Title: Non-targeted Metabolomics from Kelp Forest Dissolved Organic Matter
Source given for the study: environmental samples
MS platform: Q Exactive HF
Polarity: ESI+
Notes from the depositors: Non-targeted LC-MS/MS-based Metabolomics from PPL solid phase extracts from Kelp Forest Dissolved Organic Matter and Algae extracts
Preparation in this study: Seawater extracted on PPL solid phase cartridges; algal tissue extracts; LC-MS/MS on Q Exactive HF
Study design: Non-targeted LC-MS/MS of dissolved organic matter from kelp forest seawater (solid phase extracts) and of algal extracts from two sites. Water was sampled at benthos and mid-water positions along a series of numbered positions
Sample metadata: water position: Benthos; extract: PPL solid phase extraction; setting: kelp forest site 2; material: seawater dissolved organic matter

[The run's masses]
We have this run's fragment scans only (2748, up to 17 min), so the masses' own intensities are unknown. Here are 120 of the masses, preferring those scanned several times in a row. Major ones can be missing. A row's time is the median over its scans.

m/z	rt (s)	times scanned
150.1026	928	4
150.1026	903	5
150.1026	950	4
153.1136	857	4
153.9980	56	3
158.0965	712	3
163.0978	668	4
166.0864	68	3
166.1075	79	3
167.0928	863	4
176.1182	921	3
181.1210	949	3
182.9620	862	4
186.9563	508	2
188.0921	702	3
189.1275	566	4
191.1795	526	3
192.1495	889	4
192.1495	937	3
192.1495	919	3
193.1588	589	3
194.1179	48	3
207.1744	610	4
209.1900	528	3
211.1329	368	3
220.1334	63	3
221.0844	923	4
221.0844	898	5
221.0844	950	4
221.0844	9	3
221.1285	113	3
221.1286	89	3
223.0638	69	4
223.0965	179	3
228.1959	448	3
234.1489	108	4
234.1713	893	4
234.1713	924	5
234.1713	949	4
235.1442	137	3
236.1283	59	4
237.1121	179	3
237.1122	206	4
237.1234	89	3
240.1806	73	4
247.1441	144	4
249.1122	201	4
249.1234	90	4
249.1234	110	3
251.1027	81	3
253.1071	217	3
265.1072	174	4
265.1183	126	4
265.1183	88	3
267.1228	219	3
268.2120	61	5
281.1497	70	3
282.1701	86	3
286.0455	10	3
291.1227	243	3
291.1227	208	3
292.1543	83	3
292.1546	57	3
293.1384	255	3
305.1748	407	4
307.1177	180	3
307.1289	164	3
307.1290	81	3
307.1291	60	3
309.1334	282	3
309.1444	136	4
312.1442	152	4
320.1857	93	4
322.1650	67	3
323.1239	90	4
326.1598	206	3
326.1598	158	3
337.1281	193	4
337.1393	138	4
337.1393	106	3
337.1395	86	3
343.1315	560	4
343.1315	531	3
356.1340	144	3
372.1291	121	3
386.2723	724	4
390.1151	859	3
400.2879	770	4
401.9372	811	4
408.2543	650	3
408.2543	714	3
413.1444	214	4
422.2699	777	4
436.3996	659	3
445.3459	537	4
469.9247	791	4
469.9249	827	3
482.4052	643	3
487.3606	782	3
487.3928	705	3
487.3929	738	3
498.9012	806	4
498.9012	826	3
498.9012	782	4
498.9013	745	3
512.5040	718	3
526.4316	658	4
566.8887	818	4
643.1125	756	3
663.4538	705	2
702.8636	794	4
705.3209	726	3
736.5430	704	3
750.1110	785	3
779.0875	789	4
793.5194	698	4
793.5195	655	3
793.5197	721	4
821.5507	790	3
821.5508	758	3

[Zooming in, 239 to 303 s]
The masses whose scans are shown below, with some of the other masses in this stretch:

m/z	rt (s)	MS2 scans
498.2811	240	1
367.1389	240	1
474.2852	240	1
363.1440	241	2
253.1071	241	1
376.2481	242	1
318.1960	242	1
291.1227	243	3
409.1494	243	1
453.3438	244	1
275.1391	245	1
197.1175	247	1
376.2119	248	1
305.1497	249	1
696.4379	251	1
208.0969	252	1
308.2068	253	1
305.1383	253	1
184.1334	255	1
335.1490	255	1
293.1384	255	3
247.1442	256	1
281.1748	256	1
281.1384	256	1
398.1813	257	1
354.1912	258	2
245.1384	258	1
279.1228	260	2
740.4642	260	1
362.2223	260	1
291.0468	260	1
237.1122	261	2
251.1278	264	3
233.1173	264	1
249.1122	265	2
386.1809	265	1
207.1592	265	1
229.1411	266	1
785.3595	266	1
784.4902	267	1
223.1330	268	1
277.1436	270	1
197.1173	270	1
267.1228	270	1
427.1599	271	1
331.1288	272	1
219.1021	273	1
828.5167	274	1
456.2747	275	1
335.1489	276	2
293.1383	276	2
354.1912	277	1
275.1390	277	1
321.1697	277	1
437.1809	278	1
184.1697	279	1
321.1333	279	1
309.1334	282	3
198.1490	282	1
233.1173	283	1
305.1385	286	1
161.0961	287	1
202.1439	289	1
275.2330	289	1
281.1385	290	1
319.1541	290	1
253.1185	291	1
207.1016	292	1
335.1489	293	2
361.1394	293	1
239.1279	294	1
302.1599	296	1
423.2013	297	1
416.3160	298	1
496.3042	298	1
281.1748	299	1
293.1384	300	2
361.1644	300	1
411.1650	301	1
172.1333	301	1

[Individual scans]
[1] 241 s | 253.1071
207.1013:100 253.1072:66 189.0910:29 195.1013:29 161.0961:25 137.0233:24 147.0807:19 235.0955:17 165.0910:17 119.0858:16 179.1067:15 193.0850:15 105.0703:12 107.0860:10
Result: C13H17O5+; most likely C13H16O5 as [M+H]+. No structure assigned.
Annotated peaks: 253.1072 C13H17O5+ (precursor); 207.1013 C12H15O3+ (loss of CH2O2); 195.1013 C11H15O3+ (loss of C2H2O2); 189.0910 C12H13O2+ (loss of CH2O2 + H2O); 179.1067 C11H15O2+ (loss of C2H2O3); 165.0910 C10H13O2+ (loss of C3H4O3); 161.0961 C11H13O+ (loss of C2H4O4); 147.0807 C10H11O+; 137.0233 C7H5O3+; 119.0858 C9H11+; 107.0860 C8H11+; 105.0703 C8H9+

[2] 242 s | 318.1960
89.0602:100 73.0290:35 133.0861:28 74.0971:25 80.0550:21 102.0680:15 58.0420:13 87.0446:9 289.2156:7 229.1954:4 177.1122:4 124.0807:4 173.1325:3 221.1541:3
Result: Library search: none. No formula scored well. Low-mass fragments fit 89.0602 C4H9O2+, 87.0446 C4H7O2+, 74.0971 C4H12N+, 73.0290 C3H5O2+. Often a marker: 89.0602 (polyethylene glycol unit); isomers are possible.

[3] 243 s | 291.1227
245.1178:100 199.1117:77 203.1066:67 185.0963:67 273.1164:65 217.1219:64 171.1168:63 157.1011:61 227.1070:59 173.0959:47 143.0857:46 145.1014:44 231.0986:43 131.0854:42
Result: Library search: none. No formula scored well. Mass differences fit CH2O2 to 245.1178, CH2O2 + H2O to 227.1070, C2H2O3 to 217.1219. Low-mass fragments fit 145.1014 C11H13+, 143.0857 C11H11+.

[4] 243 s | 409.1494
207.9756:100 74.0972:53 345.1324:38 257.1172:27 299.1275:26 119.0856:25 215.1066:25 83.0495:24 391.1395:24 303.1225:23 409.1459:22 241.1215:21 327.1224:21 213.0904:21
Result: C20H25O9+; most likely C20H24O9 as [M+H]+. No structure assigned. This scan alone may not settle the call.
Annotated peaks: 409.1459 C20H25O9+ (precursor); 391.1395 C20H23O8+ (loss of H2O); 257.1172 C16H17O3+; 215.1066 C14H15O2+; 119.0856 C9H11+; 83.0495 C5H7O+

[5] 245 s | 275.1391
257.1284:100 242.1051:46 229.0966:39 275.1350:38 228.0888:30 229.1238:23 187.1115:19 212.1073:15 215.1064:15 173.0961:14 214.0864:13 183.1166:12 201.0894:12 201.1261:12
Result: C15H19N2O3+; most likely C15H18N2O3 as [M+H]+. No structure assigned.
Annotated peaks: 257.1284 C15H17N2O2+ (loss of H2O); 242.1051 C14H14N2O2+•; 215.1064 C14H15O2+ (loss of CH4N2O); 214.0864 C13H12NO2+ (loss of C2H7NO); 212.1073 C14H14NO+ (loss of CH5NO2); 187.1115 C13H15O+ (loss of C2H4N2O2); 183.1166 C14H15+ (loss of CH4N2O3); 173.0961 C12H13O+

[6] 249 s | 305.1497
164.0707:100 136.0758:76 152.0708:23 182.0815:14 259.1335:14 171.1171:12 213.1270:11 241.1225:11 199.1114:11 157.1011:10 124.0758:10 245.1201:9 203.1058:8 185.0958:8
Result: Best ion formula, uncertain: C16H21N2O4+. This ion alone may not settle the call.
Annotated peaks: 199.1114 C14H15O+; 185.0958 C13H13O+; 182.0815 C9H12NO3+; 171.1171 C13H15+; 164.0707 C9H10NO2+; 157.1011 C12H13+; 152.0708 C8H10NO2+; 136.0758 C8H10NO+; 124.0758 C7H10NO+

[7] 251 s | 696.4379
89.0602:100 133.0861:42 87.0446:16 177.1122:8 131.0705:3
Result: [M+NH4]+ of C30H62O16, probably HO-PEG15-OH, OCCOCCOCCOCCOCCOCCOCCOCCOCCOCCOCCOCCOCCOCCOCCO. Likely class: Organooxygen compounds.
Candidates for C30H62O16 [M+NH4]+, with the chance of each: HO-PEG15-OH, OCCOCCOCCOCCOCCOCCOCCOCCOCCOCCOCCOCCOCCOCCOCCO, p=0.89; something else, p=0.11
Annotated peaks: 177.1122 C8H17O4+ from *CCOCCOCCOCCO; 133.0861 C6H13O3+ from *CCOCCOCCO; 89.0602 C4H9O2+ from *CCOCCO; 87.0446 C4H7O2+

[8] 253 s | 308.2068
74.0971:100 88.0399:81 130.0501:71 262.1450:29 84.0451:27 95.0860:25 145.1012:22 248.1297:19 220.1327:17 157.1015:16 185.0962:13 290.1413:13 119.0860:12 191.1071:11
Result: Best ion formula, uncertain: C14H30NO6+. This scan alone may not settle the call.
Annotated peaks: 191.1071 C12H15O2+; 157.1015 C12H13+; 145.1012 C11H13+; 130.0501 C5H8NO3+; 119.0860 C9H11+; 95.0860 C7H11+; 88.0399 C3H6NO2+; 84.0451 C4H6NO+; 74.0971 C4H12N+

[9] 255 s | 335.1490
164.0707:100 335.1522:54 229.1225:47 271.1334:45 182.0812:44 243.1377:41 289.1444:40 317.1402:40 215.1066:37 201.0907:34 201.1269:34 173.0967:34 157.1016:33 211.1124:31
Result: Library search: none. No formula scored well. Mass differences fit H2O to 317.1402, CH2O2 to 289.1444, CH2O2 + H2O to 271.1334, C6H10O5 to 173.0967. Low-mass fragments fit 157.1016 C12H13+.

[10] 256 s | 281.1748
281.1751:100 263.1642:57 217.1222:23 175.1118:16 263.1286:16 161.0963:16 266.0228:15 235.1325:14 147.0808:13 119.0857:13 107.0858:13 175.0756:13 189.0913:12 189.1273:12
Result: C16H25O4+; most likely C16H24O4 as [M+H]+. No structure assigned.
Annotated peaks: 281.1751 C16H25O4+ (precursor); 263.1642 C16H23O3+ (loss of H2O); 235.1325 C14H19O3+ (loss of C2H6O); 217.1222 C14H17O2+; 189.1273 C13H17O+ (loss of C3H8O3); 175.1118 C12H15O+; 161.0963 C11H13O+; 147.0808 C10H11O+; 119.0857 C9H11+; 107.0858 C8H11+

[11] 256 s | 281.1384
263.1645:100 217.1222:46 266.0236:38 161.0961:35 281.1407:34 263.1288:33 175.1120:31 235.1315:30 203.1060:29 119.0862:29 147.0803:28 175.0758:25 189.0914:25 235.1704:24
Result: C15H21O5+; most likely C15H20O5 as [M+H]+. No structure assigned.
Annotated peaks: 281.1407 C15H21O5+ (precursor); 263.1288 C15H19O4+ (loss of H2O); 217.1222 C14H17O2+ (loss of CH2O2 + H2O); 189.0914 C12H13O2+ (loss of C3H8O3); 175.1120 C12H15O+; 175.0758 C11H11O2+; 161.0961 C11H13O+; 147.0803 C10H11O+; 119.0862 C9H11+

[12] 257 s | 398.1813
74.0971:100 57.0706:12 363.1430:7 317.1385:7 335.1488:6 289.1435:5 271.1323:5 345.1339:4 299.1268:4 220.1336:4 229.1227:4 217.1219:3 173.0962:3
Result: Best ion formula, uncertain: C19H28NO8+.
Annotated peaks: 345.1339 C19H21O6+ (loss of 2 H2O + NH3); 317.1385 C18H21O5+; 289.1435 C17H21O4+; 74.0971 C4H12N+; 57.0706 C4H9+

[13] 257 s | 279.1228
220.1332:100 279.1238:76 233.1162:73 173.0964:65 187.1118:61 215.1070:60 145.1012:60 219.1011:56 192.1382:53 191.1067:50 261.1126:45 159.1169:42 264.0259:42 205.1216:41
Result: C15H19O5+; most likely C15H18O5 as [M+H]+. No structure assigned.
Annotated peaks: 279.1238 C15H19O5+ (precursor); 261.1126 C15H17O4+ (loss of H2O); 215.1070 C14H15O2+ (loss of CH2O2 + H2O); 191.1067 C12H15O2+ (loss of C3H4O3); 187.1118 C13H15O+ (loss of C2H4O4); 173.0964 C12H13O+; 159.1169 C12H15+; 145.1012 C11H13+

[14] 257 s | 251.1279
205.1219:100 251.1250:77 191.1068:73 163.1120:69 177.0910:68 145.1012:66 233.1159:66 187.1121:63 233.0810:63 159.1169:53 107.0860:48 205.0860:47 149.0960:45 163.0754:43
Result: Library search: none. No formula scored well. Mass differences fit CH2O2 to 205.1219, C2H6O to 205.0860, C2H4O2 to 191.1068, CH2O2 + H2O to 187.1121. Low-mass fragments fit 163.1120 C11H15O+, 159.1169 C12H15+, 145.1012 C11H13+, 107.0860 C8H11+.

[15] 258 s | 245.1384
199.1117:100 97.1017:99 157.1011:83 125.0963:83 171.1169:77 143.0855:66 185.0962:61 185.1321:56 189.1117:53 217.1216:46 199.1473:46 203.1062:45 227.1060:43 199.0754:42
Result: Composition C12H21O5+; not identified further. This scan alone may not settle the call.

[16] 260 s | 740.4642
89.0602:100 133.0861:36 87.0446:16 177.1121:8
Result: [M+NH4]+ of C32H66O17, probably HO-PEG16-OH, OCCOCCOCCOCCOCCOCCOCCOCCOCCOCCOCCOCCOCCOCCOCCOCCO. Likely class: Organooxygen compounds.
Candidates for C32H66O17 [M+NH4]+, with the chance of each: HO-PEG16-OH, OCCOCCOCCOCCOCCOCCOCCOCCOCCOCCOCCOCCOCCOCCOCCOCCO, p=0.84; something else, p=0.16
Annotated peaks: 177.1121 C8H17O4+ from *CCOCCOCCOCCO; 133.0861 C6H13O3+ from *CCOCCOCCO; 89.0602 C4H9O2+ from *CCOCCO; 87.0446 C4H7O2+

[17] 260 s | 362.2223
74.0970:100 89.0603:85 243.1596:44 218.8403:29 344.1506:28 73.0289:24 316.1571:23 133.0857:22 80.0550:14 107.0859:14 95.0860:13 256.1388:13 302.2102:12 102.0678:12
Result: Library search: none. No formula scored well. Low-mass fragments fit 107.0859 C8H11+, 95.0860 C7H11+, 89.0603 C4H9O2+, 74.0970 C4H12N+, 73.0289 C3H5O2+. Often a marker: 89.0603 (polyethylene glycol unit); isomers are possible.

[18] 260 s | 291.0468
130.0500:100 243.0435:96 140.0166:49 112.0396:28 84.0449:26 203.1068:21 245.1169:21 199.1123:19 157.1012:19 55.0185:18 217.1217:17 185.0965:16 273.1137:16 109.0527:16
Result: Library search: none. Formula candidates: C10H15N2O4S2+, score 0.20. Mass differences fit CH4S to 243.0435. Low-mass fragments fit 130.0500 C5H8NO3+, 84.0449 C4H6NO+. Often a marker: 84.0449 (glutamate or glutamine fragment); isomers are possible.

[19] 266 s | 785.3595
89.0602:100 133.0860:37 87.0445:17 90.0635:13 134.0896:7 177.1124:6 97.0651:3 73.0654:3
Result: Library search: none. No formula scored well. Low-mass fragments fit 133.0860 C6H13O3+, 89.0602 C4H9O2+, 87.0445 C4H7O2+. Often a marker: 133.0860 (polyethylene glycol unit), 89.0602 (polyethylene glycol unit); isomers are possible.

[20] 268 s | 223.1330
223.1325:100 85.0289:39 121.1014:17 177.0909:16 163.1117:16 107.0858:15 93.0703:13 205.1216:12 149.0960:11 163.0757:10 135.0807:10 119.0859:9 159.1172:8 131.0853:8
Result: C13H19O3+; most likely C13H18O3 as [M+H]+. No structure assigned.
Annotated peaks: 223.1325 C13H19O3+ (precursor); 177.0909 C11H13O2+ (loss of C2H6O); 163.1117 C11H15O+ (loss of C2H4O2); 163.0757 C10H11O2+ (loss of C3H8O); 159.1172 C12H15+ (loss of CH2O2 + H2O); 149.0960 C10H13O+ (loss of C3H6O2); 135.0807 C9H11O+ (loss of C4H8O2); 131.0853 C10H11+ (loss of C3H8O3); 121.1014 C9H13+; 119.0859 C9H11+; 107.0858 C8H11+; 93.0703 C7H9+; 85.0289 C4H5O2+

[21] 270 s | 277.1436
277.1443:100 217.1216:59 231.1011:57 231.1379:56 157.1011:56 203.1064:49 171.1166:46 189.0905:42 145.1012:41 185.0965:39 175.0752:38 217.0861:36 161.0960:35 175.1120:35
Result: Composition C16H21O4+; not identified further.
Annotated peaks: 277.1443 C16H21O4+ (precursor); 231.1379 C15H19O2+ (loss of CH2O2); 217.0861 C13H13O3+ (loss of C3H8O); 203.1064 C13H15O2+ (loss of C3H6O2); 185.0965 C13H13O+ (loss of C3H8O3); 175.1120 C12H15O+; 175.0752 C11H11O2+; 171.1166 C13H15+; 161.0960 C11H13O+; 157.1011 C12H13+; 145.1012 C11H13+

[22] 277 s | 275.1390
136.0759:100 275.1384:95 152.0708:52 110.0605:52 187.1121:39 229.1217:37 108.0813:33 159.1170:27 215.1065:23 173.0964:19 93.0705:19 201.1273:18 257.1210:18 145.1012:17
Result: C15H19N2O3+; most likely C15H18N2O3 as [M+H]+. No structure assigned.
Annotated peaks: 275.1384 C15H19N2O3+ (precursor); 215.1065 C14H15O2+ (loss of CH4N2O); 201.1273 C14H17O+ (loss of CH2N2O2); 187.1121 C13H15O+ (loss of C2H4N2O2); 173.0964 C12H13O+; 159.1170 C12H15+; 152.0708 C8H10NO2+; 145.1012 C11H13+; 136.0759 C8H10NO+; 110.0605 C6H8NO+; 108.0813 C7H10N+; 93.0705 C7H9+

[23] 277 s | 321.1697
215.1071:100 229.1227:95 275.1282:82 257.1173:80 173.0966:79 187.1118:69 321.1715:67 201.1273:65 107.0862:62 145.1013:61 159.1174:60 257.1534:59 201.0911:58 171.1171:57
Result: C18H25O5+; most likely C18H24O5 as [M+H]+. No structure assigned.
Annotated peaks: 321.1715 C18H25O5+ (precursor); 275.1282 C16H19O4+ (loss of C2H6O); 257.1534 C17H21O2+ (loss of CH2O2 + H2O); 257.1173 C16H17O3+; 229.1227 C15H17O2+ (loss of C3H8O3); 215.1071 C14H15O2+; 201.1273 C14H17O+; 201.0911 C13H13O2+; 187.1118 C13H15O+; 173.0966 C12H13O+; 171.1171 C13H15+; 159.1174 C12H15+; 145.1013 C11H13+; 107.0862 C8H11+

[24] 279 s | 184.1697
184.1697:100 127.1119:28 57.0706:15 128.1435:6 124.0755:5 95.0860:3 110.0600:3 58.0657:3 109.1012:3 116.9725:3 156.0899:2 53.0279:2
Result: [M+H]+ of C11H21NO; best candidate, uncertain: N-cyclopropyloctanamide, CCCCCCCC(=O)NC1CC1.
Candidates for C11H21NO [M+H]+, with the chance of each: N-cyclopropyloctanamide, CCCCCCCC(=O)NC1CC1, p=0.65; something else, p=0.35
Annotated peaks: 184.1697 C11H22NO+ (precursor); 128.1435 C8H18N+ (loss of C3H4O); 127.1119 C8H15O+ (loss of C3H7N); 109.1012 C8H13+ (loss of C3H9NO); 95.0860 C7H11+ (loss of C4H11NO); 58.0657 C3H8N+; 57.0706 C4H9+

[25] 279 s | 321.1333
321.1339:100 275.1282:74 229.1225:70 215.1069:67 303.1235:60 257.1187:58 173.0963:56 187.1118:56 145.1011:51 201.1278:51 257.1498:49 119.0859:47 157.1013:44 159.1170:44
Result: C17H21O6+; most likely C17H20O6 as [M+H]+. No structure assigned.
Annotated peaks: 321.1339 C17H21O6+ (precursor); 303.1235 C17H19O5+ (loss of H2O); 275.1282 C16H19O4+ (loss of CH2O2); 257.1187 C16H17O3+ (loss of CH2O2 + H2O); 229.1225 C15H17O2+ (loss of C2H4O4); 215.1069 C14H15O2+; 201.1278 C14H17O+; 187.1118 C13H15O+; 173.0963 C12H13O+; 159.1170 C12H15+; 157.1013 C12H13+; 145.1011 C11H13+; 119.0859 C9H11+

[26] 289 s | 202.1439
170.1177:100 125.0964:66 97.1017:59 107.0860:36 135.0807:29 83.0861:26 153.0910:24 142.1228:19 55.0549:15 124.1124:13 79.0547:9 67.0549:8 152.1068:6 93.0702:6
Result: C10H20NO3+; most likely C10H19NO3 as [M+H]+. No structure assigned.
Candidates for C10H19NO3 [M+H]+, with the chance of each: methyl 9-amino-9-oxononanoate, COC(=O)CCCCCCCC(N)=O, p=0.42; 10-amino-10-oxodecanoic acid, NC(=O)CCCCCCCCC(=O)O, p=0.03; 8-amino-3,6-dimethyl-8-oxooctanoic acid, CC(CCC(C)CC(=O)O)CC(N)=O, p=0.03; something else, p=0.52
Annotated peaks: 170.1177 C9H16NO2+ (loss of CH4O); 153.0910 C9H13O2+; 152.1068 C9H14NO+; 142.1228 C8H16NO+ (loss of C2H4O2); 135.0807 C9H11O+; 125.0964 C8H13O+ (loss of C2H7NO2); 124.1124 C8H14N+ (loss of C2H6O3); 107.0860 C8H11+; 97.1017 C7H13+; 93.0702 C7H9+; 83.0861 C6H11+; 79.0547 C6H7+; 67.0549 C5H7+; 55.0549 C4H7+

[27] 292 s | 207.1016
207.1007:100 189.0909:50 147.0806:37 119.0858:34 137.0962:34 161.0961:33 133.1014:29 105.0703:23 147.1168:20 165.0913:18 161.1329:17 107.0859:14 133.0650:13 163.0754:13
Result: Composition C12H15O3+; not identified further.
Annotated peaks: 207.1007 C12H15O3+ (precursor); 189.0909 C12H13O2+ (loss of H2O); 165.0913 C10H13O2+ (loss of C2H2O); 163.0754 C10H11O2+ (loss of C2H4O); 161.0961 C11H13O+ (loss of CH2O2); 147.0806 C10H11O+ (loss of C2H4O2); 137.0962 C9H13O+ (loss of C3H2O2); 133.1014 C10H13+ (loss of C2H2O3); 133.0650 C9H9O+ (loss of C3H6O2); 119.0858 C9H11+ (loss of C3H4O3); 107.0859 C8H11+; 105.0703 C8H9+

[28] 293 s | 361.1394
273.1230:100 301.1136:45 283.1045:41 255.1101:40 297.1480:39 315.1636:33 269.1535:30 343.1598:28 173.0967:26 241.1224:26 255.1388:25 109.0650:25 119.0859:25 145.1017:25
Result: C18H21N2O6+; most likely C18H20N2O6 as [M+H]+. No structure assigned. This scan alone may not settle the call.
Candidates for C18H20N2O6 [M+H]+, with the chance of each: CC1=C(CCC(=O)O)C(=Cc2[nH]c(C=O)c(C)c2CCC(=O)O)NC1=O (in silico), p=0.08; Cc1c(-c2[nH]c(C=O)c(CCC(=O)O)c2C)[nH]c(C=O)c1CCC(=O)O (in silico), p=0.03; Cc1c(C=O)[nH]c(-c2[nH]c(C=O)c(C)c2CCC(=O)O)c1CCC(=O)O (in silico), p=0.03; something else, p=0.86
Annotated peaks: 255.1388 C17H19O2+; 255.1101 C12H17NO5+•; 241.1224 C16H17O2+; 173.0967 C12H13O+; 145.1017 C11H13+; 119.0859 C9H11+; 109.0650 C7H9O+

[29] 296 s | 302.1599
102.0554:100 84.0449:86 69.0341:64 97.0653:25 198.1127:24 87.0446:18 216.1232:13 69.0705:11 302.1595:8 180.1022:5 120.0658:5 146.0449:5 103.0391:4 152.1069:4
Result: C14H24NO6+; most likely C14H23NO6 as [M+H]+. No structure assigned.
Annotated peaks: 302.1595 C14H24NO6+ (precursor); 216.1232 C10H18NO4+ (loss of C4H6O2); 198.1127 C10H16NO3+; 180.1022 C10H14NO2+; 146.0449 C5H8NO4+; 120.0658 C4H10NO3+; 103.0391 C4H7O3+; 102.0554 C4H8NO2+; 97.0653 C6H9O+; 87.0446 C4H7O2+; 84.0449 C4H6NO+; 69.0705 C5H9+; 69.0341 C4H5O+

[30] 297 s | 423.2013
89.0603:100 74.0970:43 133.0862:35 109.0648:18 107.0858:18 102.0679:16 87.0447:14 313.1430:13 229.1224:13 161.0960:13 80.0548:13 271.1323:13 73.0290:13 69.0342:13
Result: Best ion formula, uncertain: C22H31O8+.
Annotated peaks: 229.1224 C15H17O2+; 161.0960 C11H13O+; 133.0862 C6H13O3+; 109.0648 C7H9O+; 107.0858 C8H11+; 89.0603 C4H9O2+; 87.0447 C4H7O2+; 73.0290 C3H5O2+; 69.0342 C4H5O+

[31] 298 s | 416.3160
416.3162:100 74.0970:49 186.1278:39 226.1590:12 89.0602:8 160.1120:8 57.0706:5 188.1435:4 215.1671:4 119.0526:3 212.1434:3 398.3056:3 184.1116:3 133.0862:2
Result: Composition C26H42NO3+; not identified further.
Annotated peaks: 416.3162 C26H42NO3+ (precursor); 398.3056 C26H40NO2+ (loss of H2O); 226.1590 C16H20N+; 212.1434 C15H18N+; 188.1435 C13H18N+; 186.1278 C13H16N+; 160.1120 C11H14N+; 74.0970 C4H12N+; 57.0706 C4H9+

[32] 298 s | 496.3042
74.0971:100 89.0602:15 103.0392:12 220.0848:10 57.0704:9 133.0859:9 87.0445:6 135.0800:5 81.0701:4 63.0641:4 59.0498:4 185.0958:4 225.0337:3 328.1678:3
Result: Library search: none. No formula scored well. Low-mass fragments fit 133.0859 C6H13O3+, 103.0392 C4H7O3+, 89.0602 C4H9O2+, 87.0445 C4H7O2+, 74.0971 C4H12N+, 57.0704 C4H9+.

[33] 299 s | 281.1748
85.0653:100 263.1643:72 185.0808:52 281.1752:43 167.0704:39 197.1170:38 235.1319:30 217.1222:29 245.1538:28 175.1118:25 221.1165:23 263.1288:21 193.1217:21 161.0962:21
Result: C16H25O4+; most likely C16H24O4 as [M+H]+. No structure assigned.
Annotated peaks: 281.1752 C16H25O4+ (precursor); 263.1643 C16H23O3+ (loss of H2O); 245.1538 C16H21O2+ (loss of 2 H2O); 217.1222 C14H17O2+; 197.1170 C11H17O3+ (loss of C5H8O); 185.0808 C9H13O4+ (loss of C7H12); 175.1118 C12H15O+; 167.0704 C9H11O3+; 161.0962 C11H13O+; 85.0653 C5H9O+

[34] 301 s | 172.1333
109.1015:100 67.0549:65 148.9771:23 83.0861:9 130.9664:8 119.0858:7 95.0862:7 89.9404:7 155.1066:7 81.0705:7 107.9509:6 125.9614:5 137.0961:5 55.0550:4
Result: C9H18NO2+; most likely C9H14O2 as [M+NH4]+. No structure assigned.
Annotated peaks: 155.1066 C9H15O2+ (loss of NH3); 137.0961 C9H13O+ (loss of H2O + NH3); 119.0858 C9H11+ (loss of 2 H2O + NH3); 109.1015 C8H13+ (loss of CH5NO2); 95.0862 C7H11+ (loss of C2H7NO2); 83.0861 C6H11+ (loss of C3H7NO2); 81.0705 C6H9+ (loss of C3H9NO2); 67.0549 C5H7+; 55.0550 C4H7+

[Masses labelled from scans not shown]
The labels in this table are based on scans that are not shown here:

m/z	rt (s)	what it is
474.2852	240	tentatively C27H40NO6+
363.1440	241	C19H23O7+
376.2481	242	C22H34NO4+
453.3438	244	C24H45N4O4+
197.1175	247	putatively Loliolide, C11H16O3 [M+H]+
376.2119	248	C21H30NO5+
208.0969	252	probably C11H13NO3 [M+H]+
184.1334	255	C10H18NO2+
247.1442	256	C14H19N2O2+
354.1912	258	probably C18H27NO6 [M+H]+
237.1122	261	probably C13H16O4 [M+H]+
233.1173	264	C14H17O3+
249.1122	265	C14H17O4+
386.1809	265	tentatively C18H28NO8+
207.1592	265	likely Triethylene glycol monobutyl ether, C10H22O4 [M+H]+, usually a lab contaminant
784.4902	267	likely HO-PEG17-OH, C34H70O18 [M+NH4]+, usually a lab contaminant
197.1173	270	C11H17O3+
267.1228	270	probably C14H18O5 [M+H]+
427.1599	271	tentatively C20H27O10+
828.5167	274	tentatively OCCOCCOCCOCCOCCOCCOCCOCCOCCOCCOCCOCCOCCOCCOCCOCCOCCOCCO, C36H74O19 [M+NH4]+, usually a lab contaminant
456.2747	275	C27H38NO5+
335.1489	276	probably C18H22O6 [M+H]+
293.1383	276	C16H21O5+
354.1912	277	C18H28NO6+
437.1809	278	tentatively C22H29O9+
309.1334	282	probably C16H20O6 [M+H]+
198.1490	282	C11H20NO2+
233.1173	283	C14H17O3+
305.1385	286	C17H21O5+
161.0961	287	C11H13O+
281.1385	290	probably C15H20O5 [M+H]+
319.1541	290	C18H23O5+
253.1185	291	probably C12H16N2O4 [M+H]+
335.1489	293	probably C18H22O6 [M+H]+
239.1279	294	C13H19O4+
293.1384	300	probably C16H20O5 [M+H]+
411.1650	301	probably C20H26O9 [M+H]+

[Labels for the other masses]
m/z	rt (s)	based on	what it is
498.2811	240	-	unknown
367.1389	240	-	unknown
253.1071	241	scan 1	probably C13H16O5 [M+H]+
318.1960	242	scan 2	unknown
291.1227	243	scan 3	unknown
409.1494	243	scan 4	probably C20H24O9 [M+H]+
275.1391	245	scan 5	probably C15H18N2O3 [M+H]+
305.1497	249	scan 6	tentatively C16H21N2O4+
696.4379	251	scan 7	likely HO-PEG15-OH, C30H62O16 [M+NH4]+, usually a lab contaminant
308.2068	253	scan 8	tentatively C14H30NO6+
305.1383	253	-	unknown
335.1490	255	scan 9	unknown
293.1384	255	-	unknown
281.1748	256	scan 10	probably C16H24O4 [M+H]+
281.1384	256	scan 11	probably C15H20O5 [M+H]+
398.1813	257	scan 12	tentatively C19H28NO8+
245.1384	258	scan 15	probably C12H21O5+
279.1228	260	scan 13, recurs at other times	probably C15H18O5 [M+H]+ (perhaps background, or a peak's tail)
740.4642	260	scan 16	likely HO-PEG16-OH, C32H66O17 [M+NH4]+, usually a lab contaminant
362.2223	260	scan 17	unknown
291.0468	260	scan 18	unknown
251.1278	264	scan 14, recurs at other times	unknown (perhaps background, or a peak's tail)
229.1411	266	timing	probably [M+Na]+ of the molecule that gives 207.1592 (likely Triethylene glycol monobutyl ether), usually a lab contaminant
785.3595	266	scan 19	unknown
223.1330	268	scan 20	probably C13H18O3 [M+H]+
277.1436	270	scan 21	C16H21O4+
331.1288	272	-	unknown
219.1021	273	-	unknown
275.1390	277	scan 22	probably C15H18N2O3 [M+H]+
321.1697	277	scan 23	probably C18H24O5 [M+H]+
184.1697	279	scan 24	tentatively N-cyclopropyloctanamide, C11H21NO [M+H]+
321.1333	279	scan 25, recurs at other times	probably C17H20O6 [M+H]+ (perhaps background, or a peak's tail)
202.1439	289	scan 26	probably C10H19NO3 [M+H]+
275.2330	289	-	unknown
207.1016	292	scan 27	C12H15O3+
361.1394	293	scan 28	probably C18H20N2O6 [M+H]+
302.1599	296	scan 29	probably C14H23NO6 [M+H]+
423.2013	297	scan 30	tentatively C22H31O8+
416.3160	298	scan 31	C26H42NO3+
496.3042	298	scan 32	unknown
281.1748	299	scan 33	probably C16H24O4 [M+H]+
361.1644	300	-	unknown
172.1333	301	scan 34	probably C9H14O2 [M+NH4]+

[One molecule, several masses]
- At 265 s, 2 masses probably come from one molecule, likely Triethylene glycol monobutyl ether (C10H22O4), usually a lab contaminant: 207.1592 [M+H]+ and 229.1411 [M+Na]+.